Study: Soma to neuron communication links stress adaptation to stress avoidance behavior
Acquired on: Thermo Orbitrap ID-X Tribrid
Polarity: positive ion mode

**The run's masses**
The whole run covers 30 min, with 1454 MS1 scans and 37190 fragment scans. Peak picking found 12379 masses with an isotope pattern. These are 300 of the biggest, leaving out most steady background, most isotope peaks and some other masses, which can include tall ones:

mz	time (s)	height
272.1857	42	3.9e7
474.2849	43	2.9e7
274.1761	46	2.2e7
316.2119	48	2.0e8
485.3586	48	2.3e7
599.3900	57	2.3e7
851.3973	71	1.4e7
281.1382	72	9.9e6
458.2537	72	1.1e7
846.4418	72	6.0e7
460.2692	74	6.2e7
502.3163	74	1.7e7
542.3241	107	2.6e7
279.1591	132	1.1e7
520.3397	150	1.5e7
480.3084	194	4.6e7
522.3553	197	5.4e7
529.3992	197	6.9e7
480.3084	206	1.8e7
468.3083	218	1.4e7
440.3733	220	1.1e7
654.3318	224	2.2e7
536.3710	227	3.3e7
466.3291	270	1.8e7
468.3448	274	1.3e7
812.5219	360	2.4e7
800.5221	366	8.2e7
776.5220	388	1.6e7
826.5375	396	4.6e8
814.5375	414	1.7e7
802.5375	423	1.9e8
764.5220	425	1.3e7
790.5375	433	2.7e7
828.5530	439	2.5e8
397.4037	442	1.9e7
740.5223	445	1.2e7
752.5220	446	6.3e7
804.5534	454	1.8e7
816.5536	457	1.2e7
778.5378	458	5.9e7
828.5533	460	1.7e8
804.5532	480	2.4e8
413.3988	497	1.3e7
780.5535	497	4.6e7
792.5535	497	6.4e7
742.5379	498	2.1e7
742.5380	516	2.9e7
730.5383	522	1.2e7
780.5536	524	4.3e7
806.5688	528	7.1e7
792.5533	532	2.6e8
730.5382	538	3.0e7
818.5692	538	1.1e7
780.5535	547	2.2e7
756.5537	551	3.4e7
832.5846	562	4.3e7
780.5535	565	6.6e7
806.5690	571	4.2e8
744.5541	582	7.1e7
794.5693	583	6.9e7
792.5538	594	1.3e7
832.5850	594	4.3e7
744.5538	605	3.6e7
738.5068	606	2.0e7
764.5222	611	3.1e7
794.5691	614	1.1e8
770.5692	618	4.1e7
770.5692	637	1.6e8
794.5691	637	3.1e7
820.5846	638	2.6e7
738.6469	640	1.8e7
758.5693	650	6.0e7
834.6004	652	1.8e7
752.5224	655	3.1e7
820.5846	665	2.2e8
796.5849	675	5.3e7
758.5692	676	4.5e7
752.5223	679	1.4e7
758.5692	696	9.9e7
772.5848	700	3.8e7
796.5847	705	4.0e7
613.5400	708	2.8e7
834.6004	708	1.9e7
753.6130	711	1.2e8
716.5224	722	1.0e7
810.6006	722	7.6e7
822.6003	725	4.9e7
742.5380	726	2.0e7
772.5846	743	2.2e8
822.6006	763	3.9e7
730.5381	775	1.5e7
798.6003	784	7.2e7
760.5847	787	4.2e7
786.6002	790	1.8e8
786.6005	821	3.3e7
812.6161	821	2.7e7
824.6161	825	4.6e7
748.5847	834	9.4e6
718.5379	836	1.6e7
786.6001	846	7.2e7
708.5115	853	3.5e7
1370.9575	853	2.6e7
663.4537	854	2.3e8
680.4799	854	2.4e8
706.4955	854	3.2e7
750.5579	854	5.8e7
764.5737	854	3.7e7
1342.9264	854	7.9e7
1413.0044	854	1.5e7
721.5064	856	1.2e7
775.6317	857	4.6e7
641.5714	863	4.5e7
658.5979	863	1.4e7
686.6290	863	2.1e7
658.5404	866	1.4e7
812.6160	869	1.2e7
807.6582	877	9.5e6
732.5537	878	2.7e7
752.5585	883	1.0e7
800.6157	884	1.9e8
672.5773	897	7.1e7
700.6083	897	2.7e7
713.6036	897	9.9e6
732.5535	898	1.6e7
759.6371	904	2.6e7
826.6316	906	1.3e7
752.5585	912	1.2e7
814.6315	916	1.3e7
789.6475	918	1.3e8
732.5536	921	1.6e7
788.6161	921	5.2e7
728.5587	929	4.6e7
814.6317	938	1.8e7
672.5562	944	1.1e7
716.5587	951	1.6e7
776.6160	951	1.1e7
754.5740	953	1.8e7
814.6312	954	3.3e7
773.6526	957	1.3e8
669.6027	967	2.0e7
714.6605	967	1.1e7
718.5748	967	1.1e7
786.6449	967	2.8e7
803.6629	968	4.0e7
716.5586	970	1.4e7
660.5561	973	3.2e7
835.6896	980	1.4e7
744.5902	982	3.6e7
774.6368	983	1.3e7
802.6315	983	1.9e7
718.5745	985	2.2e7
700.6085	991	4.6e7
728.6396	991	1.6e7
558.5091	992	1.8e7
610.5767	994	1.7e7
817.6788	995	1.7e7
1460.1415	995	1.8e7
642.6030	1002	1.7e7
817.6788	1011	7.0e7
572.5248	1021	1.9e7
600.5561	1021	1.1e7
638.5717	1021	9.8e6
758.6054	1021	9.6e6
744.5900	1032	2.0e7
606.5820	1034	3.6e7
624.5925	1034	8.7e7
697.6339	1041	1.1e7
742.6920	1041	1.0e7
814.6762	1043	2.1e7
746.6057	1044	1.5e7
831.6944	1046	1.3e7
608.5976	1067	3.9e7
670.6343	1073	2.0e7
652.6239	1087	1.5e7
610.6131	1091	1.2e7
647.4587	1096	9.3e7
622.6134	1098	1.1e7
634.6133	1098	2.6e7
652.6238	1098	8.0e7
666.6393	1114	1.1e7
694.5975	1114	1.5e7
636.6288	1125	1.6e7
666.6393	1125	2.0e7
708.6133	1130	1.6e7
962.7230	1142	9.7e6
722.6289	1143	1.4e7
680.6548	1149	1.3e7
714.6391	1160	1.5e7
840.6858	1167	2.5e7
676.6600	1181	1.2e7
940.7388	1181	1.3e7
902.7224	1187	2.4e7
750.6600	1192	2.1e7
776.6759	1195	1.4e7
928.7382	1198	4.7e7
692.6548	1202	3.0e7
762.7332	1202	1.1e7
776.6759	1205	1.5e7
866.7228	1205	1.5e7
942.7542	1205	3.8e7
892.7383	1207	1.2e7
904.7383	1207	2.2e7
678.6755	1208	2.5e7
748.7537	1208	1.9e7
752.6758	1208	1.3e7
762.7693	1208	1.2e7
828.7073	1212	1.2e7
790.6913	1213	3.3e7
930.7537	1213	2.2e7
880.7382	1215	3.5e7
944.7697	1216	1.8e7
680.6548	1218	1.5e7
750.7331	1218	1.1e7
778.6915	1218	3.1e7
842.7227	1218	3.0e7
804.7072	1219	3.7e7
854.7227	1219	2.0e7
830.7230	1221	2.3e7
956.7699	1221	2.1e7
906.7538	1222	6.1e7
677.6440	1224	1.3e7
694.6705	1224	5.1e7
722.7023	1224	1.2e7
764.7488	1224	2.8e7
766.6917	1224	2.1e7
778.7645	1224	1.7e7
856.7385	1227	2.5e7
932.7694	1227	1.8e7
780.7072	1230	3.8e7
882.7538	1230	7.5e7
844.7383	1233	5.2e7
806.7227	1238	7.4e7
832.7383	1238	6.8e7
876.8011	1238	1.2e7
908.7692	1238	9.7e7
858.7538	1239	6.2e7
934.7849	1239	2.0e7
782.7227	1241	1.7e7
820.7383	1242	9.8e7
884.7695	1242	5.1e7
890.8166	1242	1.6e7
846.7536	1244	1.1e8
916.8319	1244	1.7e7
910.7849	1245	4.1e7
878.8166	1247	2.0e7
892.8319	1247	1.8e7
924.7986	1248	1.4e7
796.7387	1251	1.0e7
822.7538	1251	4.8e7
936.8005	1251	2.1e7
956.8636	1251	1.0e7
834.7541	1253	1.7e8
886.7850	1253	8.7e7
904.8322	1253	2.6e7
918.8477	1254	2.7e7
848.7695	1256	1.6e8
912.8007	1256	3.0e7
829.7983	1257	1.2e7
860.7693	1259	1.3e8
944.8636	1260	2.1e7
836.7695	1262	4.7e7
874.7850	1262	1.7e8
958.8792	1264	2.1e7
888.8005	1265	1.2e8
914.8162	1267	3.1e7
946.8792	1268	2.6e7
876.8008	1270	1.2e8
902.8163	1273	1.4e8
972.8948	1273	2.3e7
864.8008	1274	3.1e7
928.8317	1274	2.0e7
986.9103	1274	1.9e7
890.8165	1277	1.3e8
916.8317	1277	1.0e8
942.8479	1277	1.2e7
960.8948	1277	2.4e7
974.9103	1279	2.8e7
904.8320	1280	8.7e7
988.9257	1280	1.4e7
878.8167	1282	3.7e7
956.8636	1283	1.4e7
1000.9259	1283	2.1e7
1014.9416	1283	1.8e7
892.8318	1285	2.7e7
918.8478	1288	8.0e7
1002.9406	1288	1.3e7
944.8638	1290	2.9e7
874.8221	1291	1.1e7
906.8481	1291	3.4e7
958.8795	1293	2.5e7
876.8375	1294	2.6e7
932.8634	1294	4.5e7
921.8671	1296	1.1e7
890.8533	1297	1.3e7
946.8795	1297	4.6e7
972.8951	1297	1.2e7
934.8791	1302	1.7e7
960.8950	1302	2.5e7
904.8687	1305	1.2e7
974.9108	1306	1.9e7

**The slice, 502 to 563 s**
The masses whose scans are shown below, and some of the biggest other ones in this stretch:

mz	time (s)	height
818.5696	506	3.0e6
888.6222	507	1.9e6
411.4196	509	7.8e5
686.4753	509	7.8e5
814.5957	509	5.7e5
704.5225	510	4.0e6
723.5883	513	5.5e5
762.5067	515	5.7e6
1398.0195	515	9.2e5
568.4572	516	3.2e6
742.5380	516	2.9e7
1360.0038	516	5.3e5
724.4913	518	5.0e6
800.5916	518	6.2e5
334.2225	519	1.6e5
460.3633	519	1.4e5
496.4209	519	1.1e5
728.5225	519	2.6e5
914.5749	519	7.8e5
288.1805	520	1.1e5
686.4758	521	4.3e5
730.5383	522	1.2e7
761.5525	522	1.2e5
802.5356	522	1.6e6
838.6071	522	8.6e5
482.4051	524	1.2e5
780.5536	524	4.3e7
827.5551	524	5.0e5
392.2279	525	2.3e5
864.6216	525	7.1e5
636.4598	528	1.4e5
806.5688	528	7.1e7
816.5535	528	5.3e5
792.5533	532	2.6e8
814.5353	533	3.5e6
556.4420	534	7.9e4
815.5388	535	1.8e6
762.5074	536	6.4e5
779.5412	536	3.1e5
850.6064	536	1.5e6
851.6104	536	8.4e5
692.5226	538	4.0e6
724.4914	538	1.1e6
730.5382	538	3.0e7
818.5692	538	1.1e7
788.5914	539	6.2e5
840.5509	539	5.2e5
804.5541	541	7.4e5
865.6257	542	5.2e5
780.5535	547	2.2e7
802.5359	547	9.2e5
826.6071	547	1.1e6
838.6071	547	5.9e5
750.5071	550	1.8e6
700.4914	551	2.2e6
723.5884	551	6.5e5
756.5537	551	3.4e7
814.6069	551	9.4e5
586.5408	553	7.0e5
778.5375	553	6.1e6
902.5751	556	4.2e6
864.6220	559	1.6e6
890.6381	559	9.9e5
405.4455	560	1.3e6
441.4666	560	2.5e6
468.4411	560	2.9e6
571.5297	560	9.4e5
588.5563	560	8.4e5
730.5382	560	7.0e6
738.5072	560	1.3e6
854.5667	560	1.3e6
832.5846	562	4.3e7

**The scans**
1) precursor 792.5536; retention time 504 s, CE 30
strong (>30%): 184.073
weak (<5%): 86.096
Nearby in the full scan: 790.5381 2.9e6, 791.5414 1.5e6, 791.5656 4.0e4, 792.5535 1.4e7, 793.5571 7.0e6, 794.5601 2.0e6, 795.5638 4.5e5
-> Tentative composition C45H79NO8P+.
Peaks:
- m/z 184.073 C5H15NO4P+

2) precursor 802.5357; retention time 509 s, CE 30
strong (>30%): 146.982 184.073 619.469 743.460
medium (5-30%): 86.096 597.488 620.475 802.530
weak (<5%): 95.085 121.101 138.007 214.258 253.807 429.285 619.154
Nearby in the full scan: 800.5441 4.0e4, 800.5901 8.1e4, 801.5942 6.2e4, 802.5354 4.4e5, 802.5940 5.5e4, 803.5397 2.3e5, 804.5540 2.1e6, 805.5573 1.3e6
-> Likely formula C44H78NO8P ([M+Na]+, ion C44H78NNaO8P+). Confidence 0.95. Likely class: Glycerophospholipids.
Peaks:
- m/z 802.530 C44H78NNaO8P+ precursor
- m/z 743.460 C41H69NaO8P+ (loss of C3H9N)
- m/z 597.488 C39H65O4+
- m/z 146.982 C2H5NaO4P+
- m/z 86.096 C5H12N+

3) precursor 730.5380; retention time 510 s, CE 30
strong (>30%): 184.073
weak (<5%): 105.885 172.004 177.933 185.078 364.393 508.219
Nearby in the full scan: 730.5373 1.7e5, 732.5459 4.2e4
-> Lipid: PC 32:2 (C40H76NO8P, [M+H]+).
Peaks:
- m/z 184.073 C5H15NO4P+

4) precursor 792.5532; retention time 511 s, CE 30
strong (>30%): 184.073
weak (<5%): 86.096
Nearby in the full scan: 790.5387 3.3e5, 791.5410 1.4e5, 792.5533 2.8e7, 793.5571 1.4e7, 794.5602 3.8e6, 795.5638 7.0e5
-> Tentative composition C45H79NO8P+.
Peaks:
- m/z 184.073 C5H15NO4P+

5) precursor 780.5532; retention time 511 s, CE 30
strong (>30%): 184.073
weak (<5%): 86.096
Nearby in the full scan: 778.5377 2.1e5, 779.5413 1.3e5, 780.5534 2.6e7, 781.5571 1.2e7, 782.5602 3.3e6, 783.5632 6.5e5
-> Appears at about the same time as scan 2, and the two masses fit one molecule, C44H78NO8P, as [M+Na]+ there and [M+H]+ here. So this ion is probably C44H79NO8P+.
Peaks:
- m/z 184.073 C5H15NO4P+

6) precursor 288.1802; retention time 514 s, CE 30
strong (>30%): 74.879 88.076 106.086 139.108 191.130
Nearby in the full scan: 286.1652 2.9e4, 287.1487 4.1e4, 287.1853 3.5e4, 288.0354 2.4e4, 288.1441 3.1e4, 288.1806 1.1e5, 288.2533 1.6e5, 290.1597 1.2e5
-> The ion is C14H26NO5+. This scan alone may not settle the call. Confidence 0.90. The spectrum may be mixed.
Peaks:
- m/z 191.130 C12H17NO+•
- m/z 106.086 C4H12NO2+
- m/z 88.076 C4H10NO+

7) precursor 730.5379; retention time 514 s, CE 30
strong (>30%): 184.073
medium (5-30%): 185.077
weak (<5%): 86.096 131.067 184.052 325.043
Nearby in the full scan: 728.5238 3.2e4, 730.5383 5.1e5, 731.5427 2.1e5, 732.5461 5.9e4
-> phosphatidylcholine; PC 32:2; C40H76NO8P; [M+H]+. Sum composition; the individual chains are not resolved.
Peaks:
- m/z 184.073 C5H15NO4P+

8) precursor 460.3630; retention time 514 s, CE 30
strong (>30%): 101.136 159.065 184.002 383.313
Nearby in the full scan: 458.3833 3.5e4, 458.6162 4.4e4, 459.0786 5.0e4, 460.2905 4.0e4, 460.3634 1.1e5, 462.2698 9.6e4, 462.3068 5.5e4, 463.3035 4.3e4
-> Tentative composition C25H50NO6+.

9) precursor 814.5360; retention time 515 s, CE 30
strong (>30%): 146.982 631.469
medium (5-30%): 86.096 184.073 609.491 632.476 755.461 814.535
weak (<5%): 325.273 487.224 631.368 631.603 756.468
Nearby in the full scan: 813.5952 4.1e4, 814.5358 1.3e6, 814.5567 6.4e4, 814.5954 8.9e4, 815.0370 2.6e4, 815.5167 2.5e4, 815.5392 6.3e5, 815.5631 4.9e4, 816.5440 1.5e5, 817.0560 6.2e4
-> Likely formula C45H78NO8P ([M+Na]+, ion C45H78NNaO8P+). Confidence 0.99.
Peaks:
- m/z 814.535 C45H78NNaO8P+ precursor
- m/z 755.461 C42H69NaO8P+ (loss of C3H9N)
- m/z 632.476 C36H68NNaO4P+
- m/z 325.273 C20H37O3+
- m/z 146.982 C2H5NaO4P+
- m/z 86.096 C5H12N+

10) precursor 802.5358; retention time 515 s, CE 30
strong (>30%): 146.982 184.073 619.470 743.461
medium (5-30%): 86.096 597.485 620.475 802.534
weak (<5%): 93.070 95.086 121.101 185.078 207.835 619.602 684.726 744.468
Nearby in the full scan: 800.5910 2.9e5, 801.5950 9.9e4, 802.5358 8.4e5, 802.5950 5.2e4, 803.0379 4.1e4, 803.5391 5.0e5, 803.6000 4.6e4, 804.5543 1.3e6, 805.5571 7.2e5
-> Likely formula C44H78NO8P ([M+Na]+, ion C44H78NNaO8P+). Confidence 0.95.
Peaks:
- m/z 802.534 C44H78NNaO8P+ precursor
- m/z 743.461 C41H69NaO8P+ (loss of C3H9N)
- m/z 146.982 C2H5NaO4P+
- m/z 86.096 C5H12N+

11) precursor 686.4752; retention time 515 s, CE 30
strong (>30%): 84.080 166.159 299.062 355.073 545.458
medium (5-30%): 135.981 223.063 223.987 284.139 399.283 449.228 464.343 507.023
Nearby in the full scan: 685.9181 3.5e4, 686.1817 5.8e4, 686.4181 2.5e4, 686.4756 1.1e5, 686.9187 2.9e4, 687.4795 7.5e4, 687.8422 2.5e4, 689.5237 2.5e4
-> Tentative composition C37H69NO8P+. The spectrum may be mixed.

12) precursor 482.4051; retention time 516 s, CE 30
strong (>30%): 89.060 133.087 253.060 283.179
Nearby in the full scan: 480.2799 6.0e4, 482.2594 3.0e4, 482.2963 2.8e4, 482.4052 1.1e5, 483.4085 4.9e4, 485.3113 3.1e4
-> Likely formula C25H52O7 ([M+NH4]+, ion C25H56NO7+). This scan alone may not settle the call. Confidence 0.84.
Possible structures for C25H52O7 [M+NH4]+ (probability):
- CCCCCCCCCCCCCOCCOCCOCCOCCOCCOCCO: 0.22
- CCCCCCCCCCCC(C)OCCOCCOCCOCCOCCOCCO (in silico): 0.06
- not listed: 0.72

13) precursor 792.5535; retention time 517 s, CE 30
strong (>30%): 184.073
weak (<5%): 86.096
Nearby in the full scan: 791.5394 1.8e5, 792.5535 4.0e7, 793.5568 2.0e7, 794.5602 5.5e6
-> Appears at about the same time as scan 9, and together they fit one molecule, C45H78NO8P, as [M+Na]+ there and [M+H]+ here. So this ion is probably C45H79NO8P+.
Peaks:
- m/z 184.073 C5H15NO4P+

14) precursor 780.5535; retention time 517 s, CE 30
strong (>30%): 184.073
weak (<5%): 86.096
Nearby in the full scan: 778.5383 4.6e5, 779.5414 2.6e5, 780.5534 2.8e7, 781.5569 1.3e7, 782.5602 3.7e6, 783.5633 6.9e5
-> Comes out with scan 2, and together they fit one molecule, C44H78NO8P, as [M+Na]+ there and [M+H]+ here. The ion is then C44H79NO8P+.
Peaks:
- m/z 184.073 C5H15NO4P+

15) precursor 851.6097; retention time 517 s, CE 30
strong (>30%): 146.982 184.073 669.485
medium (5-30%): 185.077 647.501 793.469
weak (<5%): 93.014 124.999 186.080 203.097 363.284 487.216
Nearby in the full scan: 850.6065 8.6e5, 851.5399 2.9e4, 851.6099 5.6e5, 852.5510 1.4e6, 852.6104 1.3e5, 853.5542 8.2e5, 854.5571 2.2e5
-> Tentative composition C44H88N2O11P+. This ion alone may not settle the call.

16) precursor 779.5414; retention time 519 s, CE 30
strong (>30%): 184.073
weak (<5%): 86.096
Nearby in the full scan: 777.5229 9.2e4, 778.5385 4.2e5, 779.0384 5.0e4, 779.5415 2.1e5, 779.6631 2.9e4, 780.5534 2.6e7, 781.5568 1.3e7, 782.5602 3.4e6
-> Tentative composition C44H77NO8P+.

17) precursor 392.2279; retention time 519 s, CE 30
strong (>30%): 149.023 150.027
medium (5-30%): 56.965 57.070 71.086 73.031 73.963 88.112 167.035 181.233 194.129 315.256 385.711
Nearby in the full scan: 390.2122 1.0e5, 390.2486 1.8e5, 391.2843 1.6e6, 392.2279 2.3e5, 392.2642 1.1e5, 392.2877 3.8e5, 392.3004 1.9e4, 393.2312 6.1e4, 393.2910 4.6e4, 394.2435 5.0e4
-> Tentative composition C18H34NO8+. This ion alone may not settle the call. Confidence 0.64. The spectrum may be mixed.
Peaks:
- m/z 167.035 C8H7O4+
- m/z 149.023 C8H5O3+
- m/z 88.112 C5H14N+
- m/z 71.086 C5H11+
- m/z 57.070 C4H9+

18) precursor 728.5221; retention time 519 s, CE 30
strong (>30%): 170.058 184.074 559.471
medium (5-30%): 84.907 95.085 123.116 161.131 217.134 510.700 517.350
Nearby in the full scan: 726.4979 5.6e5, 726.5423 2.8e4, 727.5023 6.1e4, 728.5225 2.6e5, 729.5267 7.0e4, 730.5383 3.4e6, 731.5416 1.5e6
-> Likely formula C40H74NO8P ([M+H]+, ion C40H75NO8P+). Confidence 0.95.
Peaks:
- m/z 559.471 C36H63O4+
- m/z 184.074 C5H15NO4P+
- m/z 170.058 C4H13NO4P+
- m/z 161.131 C12H17+
- m/z 123.116 C9H15+
- m/z 95.085 C7H11+

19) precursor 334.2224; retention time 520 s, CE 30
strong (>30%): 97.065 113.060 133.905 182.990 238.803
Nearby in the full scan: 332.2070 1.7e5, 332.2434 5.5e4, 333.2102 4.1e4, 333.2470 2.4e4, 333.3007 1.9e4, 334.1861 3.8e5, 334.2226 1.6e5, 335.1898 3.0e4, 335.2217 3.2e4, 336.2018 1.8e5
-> The ion is C16H32NO6+. This scan alone may not settle the call. Confidence 0.93. The spectrum may be mixed.
Peaks:
- m/z 113.060 C6H9O2+
- m/z 97.065 C6H9O+

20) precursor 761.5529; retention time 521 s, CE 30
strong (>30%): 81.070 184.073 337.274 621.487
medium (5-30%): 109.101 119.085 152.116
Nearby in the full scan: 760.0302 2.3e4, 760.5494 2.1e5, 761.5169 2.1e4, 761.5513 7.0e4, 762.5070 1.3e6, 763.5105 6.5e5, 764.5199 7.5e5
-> Tentative composition C41H79NO9P+.

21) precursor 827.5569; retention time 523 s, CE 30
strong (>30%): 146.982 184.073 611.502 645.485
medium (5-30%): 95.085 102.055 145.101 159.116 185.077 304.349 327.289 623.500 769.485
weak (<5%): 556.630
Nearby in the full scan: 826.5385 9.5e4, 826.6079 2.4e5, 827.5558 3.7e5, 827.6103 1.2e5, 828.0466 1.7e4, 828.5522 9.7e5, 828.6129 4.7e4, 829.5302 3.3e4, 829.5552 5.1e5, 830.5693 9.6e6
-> Fragments with one fitting formula: 159.116 C12H15+, 102.055 C4H8NO2+, 95.085 C7H11+.

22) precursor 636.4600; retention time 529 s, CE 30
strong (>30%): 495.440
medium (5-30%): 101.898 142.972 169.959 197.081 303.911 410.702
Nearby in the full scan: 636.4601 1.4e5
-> Lipid: PE 28:0 (C33H66NO8P, [M+H]+).
Peaks:
- m/z 495.440 C31H59O4+
- m/z 197.081 C10H13O4+

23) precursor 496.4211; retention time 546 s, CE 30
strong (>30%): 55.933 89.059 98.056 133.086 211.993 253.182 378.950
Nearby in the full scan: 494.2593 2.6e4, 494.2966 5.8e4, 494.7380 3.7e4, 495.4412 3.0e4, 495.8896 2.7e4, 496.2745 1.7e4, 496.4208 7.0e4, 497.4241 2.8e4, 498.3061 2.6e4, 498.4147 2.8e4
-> The ion is C26H58NO7+. This scan alone may not settle the call.

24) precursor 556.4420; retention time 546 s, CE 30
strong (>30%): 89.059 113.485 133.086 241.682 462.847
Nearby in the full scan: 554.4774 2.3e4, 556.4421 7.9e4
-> Tentative composition C28H62NO9+. Confidence 0.67.
Possible structures for C28H58O9 [M+NH4]+ (probability):
- Octaethylene glycol monododecyl ether, CCCCCCCCCCCCOCCOCCOCCOCCOCCOCCOCCOCCO: 0.41
- not listed: 0.59
Peaks:
- m/z 133.086 C6H13O3+
- m/z 89.059 C4H9O2+

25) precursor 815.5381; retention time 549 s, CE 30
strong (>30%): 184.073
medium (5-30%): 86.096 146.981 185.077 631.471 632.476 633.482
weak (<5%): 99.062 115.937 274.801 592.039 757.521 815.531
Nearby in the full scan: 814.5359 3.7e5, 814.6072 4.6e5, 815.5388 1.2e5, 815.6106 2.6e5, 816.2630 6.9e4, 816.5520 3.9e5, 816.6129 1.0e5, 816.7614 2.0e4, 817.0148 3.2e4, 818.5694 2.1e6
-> The ion is C45H78NNaO8P+. What was isolated is the M+1 isotope of that ion. Confidence 0.96. The spectrum may be mixed.

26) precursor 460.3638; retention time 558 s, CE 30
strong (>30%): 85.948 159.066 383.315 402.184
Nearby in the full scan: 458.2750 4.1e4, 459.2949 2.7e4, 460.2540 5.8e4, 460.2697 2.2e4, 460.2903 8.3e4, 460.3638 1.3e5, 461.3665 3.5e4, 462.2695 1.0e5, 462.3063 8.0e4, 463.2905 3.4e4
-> Tentative composition C25H50NO6+. The spectrum may be mixed.
Peaks:
- m/z 383.315 C23H43O4+ (loss of C2H7NO2)
- m/z 159.066 C7H11O4+

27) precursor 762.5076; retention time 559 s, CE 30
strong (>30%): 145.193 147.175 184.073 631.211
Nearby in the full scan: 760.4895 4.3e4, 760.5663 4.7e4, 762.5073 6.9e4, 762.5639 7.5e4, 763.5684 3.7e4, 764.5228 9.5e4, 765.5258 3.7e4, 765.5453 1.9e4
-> The ion is C43H73NO8P+. This scan alone may not settle the call. Much of the strong signal is not assigned to this ion. The spectrum may be mixed.

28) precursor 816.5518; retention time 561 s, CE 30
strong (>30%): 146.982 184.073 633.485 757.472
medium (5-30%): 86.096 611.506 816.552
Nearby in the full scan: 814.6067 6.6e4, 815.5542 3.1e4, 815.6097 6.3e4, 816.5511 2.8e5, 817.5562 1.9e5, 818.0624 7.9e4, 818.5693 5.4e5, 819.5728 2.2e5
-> Likely formula C45H80NO8P ([M+Na]+, ion C45H80NNaO8P+). Confidence 0.84.
Peaks:
- m/z 816.552 C45H80NNaO8P+ precursor
- m/z 611.506 C43H65NO+•
- m/z 146.982 C2H5NaO4P+
- m/z 86.096 C5H12N+

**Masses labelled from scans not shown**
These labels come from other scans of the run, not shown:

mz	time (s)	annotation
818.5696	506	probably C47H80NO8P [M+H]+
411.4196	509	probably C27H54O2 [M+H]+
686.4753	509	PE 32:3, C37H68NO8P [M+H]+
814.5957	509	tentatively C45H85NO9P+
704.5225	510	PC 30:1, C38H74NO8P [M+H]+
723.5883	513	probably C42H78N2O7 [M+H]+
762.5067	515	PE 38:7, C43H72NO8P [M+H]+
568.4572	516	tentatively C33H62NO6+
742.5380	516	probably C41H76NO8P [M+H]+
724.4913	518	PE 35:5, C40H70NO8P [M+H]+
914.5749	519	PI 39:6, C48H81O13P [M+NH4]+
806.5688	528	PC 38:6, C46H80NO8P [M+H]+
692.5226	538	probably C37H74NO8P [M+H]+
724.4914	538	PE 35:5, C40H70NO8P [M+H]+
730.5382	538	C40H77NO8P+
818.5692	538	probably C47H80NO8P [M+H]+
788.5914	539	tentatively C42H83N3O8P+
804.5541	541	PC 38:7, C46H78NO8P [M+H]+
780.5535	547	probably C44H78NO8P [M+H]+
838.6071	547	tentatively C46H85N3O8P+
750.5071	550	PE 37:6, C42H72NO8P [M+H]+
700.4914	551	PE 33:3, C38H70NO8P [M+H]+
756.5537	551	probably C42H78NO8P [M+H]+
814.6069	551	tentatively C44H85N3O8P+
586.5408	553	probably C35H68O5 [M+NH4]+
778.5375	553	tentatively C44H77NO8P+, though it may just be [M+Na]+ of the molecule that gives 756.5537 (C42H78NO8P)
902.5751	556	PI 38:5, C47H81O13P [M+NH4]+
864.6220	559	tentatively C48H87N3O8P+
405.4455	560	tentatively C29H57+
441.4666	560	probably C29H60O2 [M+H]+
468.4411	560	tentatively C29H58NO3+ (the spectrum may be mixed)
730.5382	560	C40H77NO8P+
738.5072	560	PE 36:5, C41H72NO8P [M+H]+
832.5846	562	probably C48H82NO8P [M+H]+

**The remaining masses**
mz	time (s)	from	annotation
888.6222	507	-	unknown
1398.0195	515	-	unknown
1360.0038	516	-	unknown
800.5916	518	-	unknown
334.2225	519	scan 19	probably C16H32NO6+ (the spectrum may be mixed)
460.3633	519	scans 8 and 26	tentatively C25H50NO6+
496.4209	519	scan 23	probably C26H58NO7+
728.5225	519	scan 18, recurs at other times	probably C40H74NO8P [M+H]+ (perhaps background, or a peak's tail)
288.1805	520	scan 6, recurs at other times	probably C14H26NO5+ (the spectrum may be mixed) (perhaps background, or a peak's tail)
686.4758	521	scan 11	tentatively C37H69NO8P+ (the spectrum may be mixed)
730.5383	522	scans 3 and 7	PC 32:2, C40H76NO8P [M+H]+
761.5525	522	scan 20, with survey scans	probably an isotope peak of 760.5490
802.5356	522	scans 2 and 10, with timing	probably [M+Na]+ of the molecule that gives 780.5536 (C44H78NO8P)
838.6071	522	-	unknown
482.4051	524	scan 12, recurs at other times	probably C25H52O7 [M+NH4]+ (perhaps background, or a peak's tail)
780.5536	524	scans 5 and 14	probably C44H78NO8P [M+H]+
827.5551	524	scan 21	unknown
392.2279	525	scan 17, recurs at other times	tentatively C18H34NO8+ (the spectrum may be mixed) (perhaps background, or a peak's tail)
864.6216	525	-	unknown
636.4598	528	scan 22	PE 28:0, C33H66NO8P [M+H]+
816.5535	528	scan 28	probably C45H80NO8P [M+Na]+
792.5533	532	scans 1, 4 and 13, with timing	probably [M+H]+ of the molecule that gives 814.5353 (C45H78NO8P)
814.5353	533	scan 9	probably C45H78NO8P [M+Na]+
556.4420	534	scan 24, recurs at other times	tentatively C28H62NO9+ (perhaps background, or a peak's tail)
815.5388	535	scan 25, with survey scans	probably an isotope peak of 814.5353
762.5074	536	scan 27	probably C43H73NO8P+ (the spectrum may be mixed)
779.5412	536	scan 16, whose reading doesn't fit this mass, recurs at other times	unknown (perhaps background, or a peak's tail)
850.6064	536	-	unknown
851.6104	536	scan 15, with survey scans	probably an isotope peak of 850.6064, and not the ion that its scan alone suggests
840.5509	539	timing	probably [M+Na]+ of the molecule that gives 818.5692 (C47H80NO8P)
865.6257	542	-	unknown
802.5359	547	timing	probably [M+Na]+ of the molecule that gives 780.5535 (C44H78NO8P)
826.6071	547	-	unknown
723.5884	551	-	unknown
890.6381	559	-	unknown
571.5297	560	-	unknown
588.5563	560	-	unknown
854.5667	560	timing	probably [M+Na]+ of the molecule that gives 832.5846 (C48H82NO8P)

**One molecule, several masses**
- At 524 s, 2 masses probably come from one molecule, C44H78NO8P: 780.5536 [M+H]+ and 802.5356 [M+Na]+.
- At 533 s, 2 masses probably come from one molecule, C45H78NO8P: 814.5353 [M+Na]+ and 792.5533 [M+H]+.
- At 538 s, 2 masses probably come from one molecule, C47H80NO8P: 818.5692 [M+H]+ and 840.5509 [M+Na]+.
- At 547 s, 2 masses probably come from one molecule, C44H78NO8P: 780.5535 [M+H]+ and 802.5359 [M+Na]+.
- At 562 s, 2 masses probably come from one molecule, C48H82NO8P: 832.5846 [M+H]+ and 854.5667 [M+Na]+.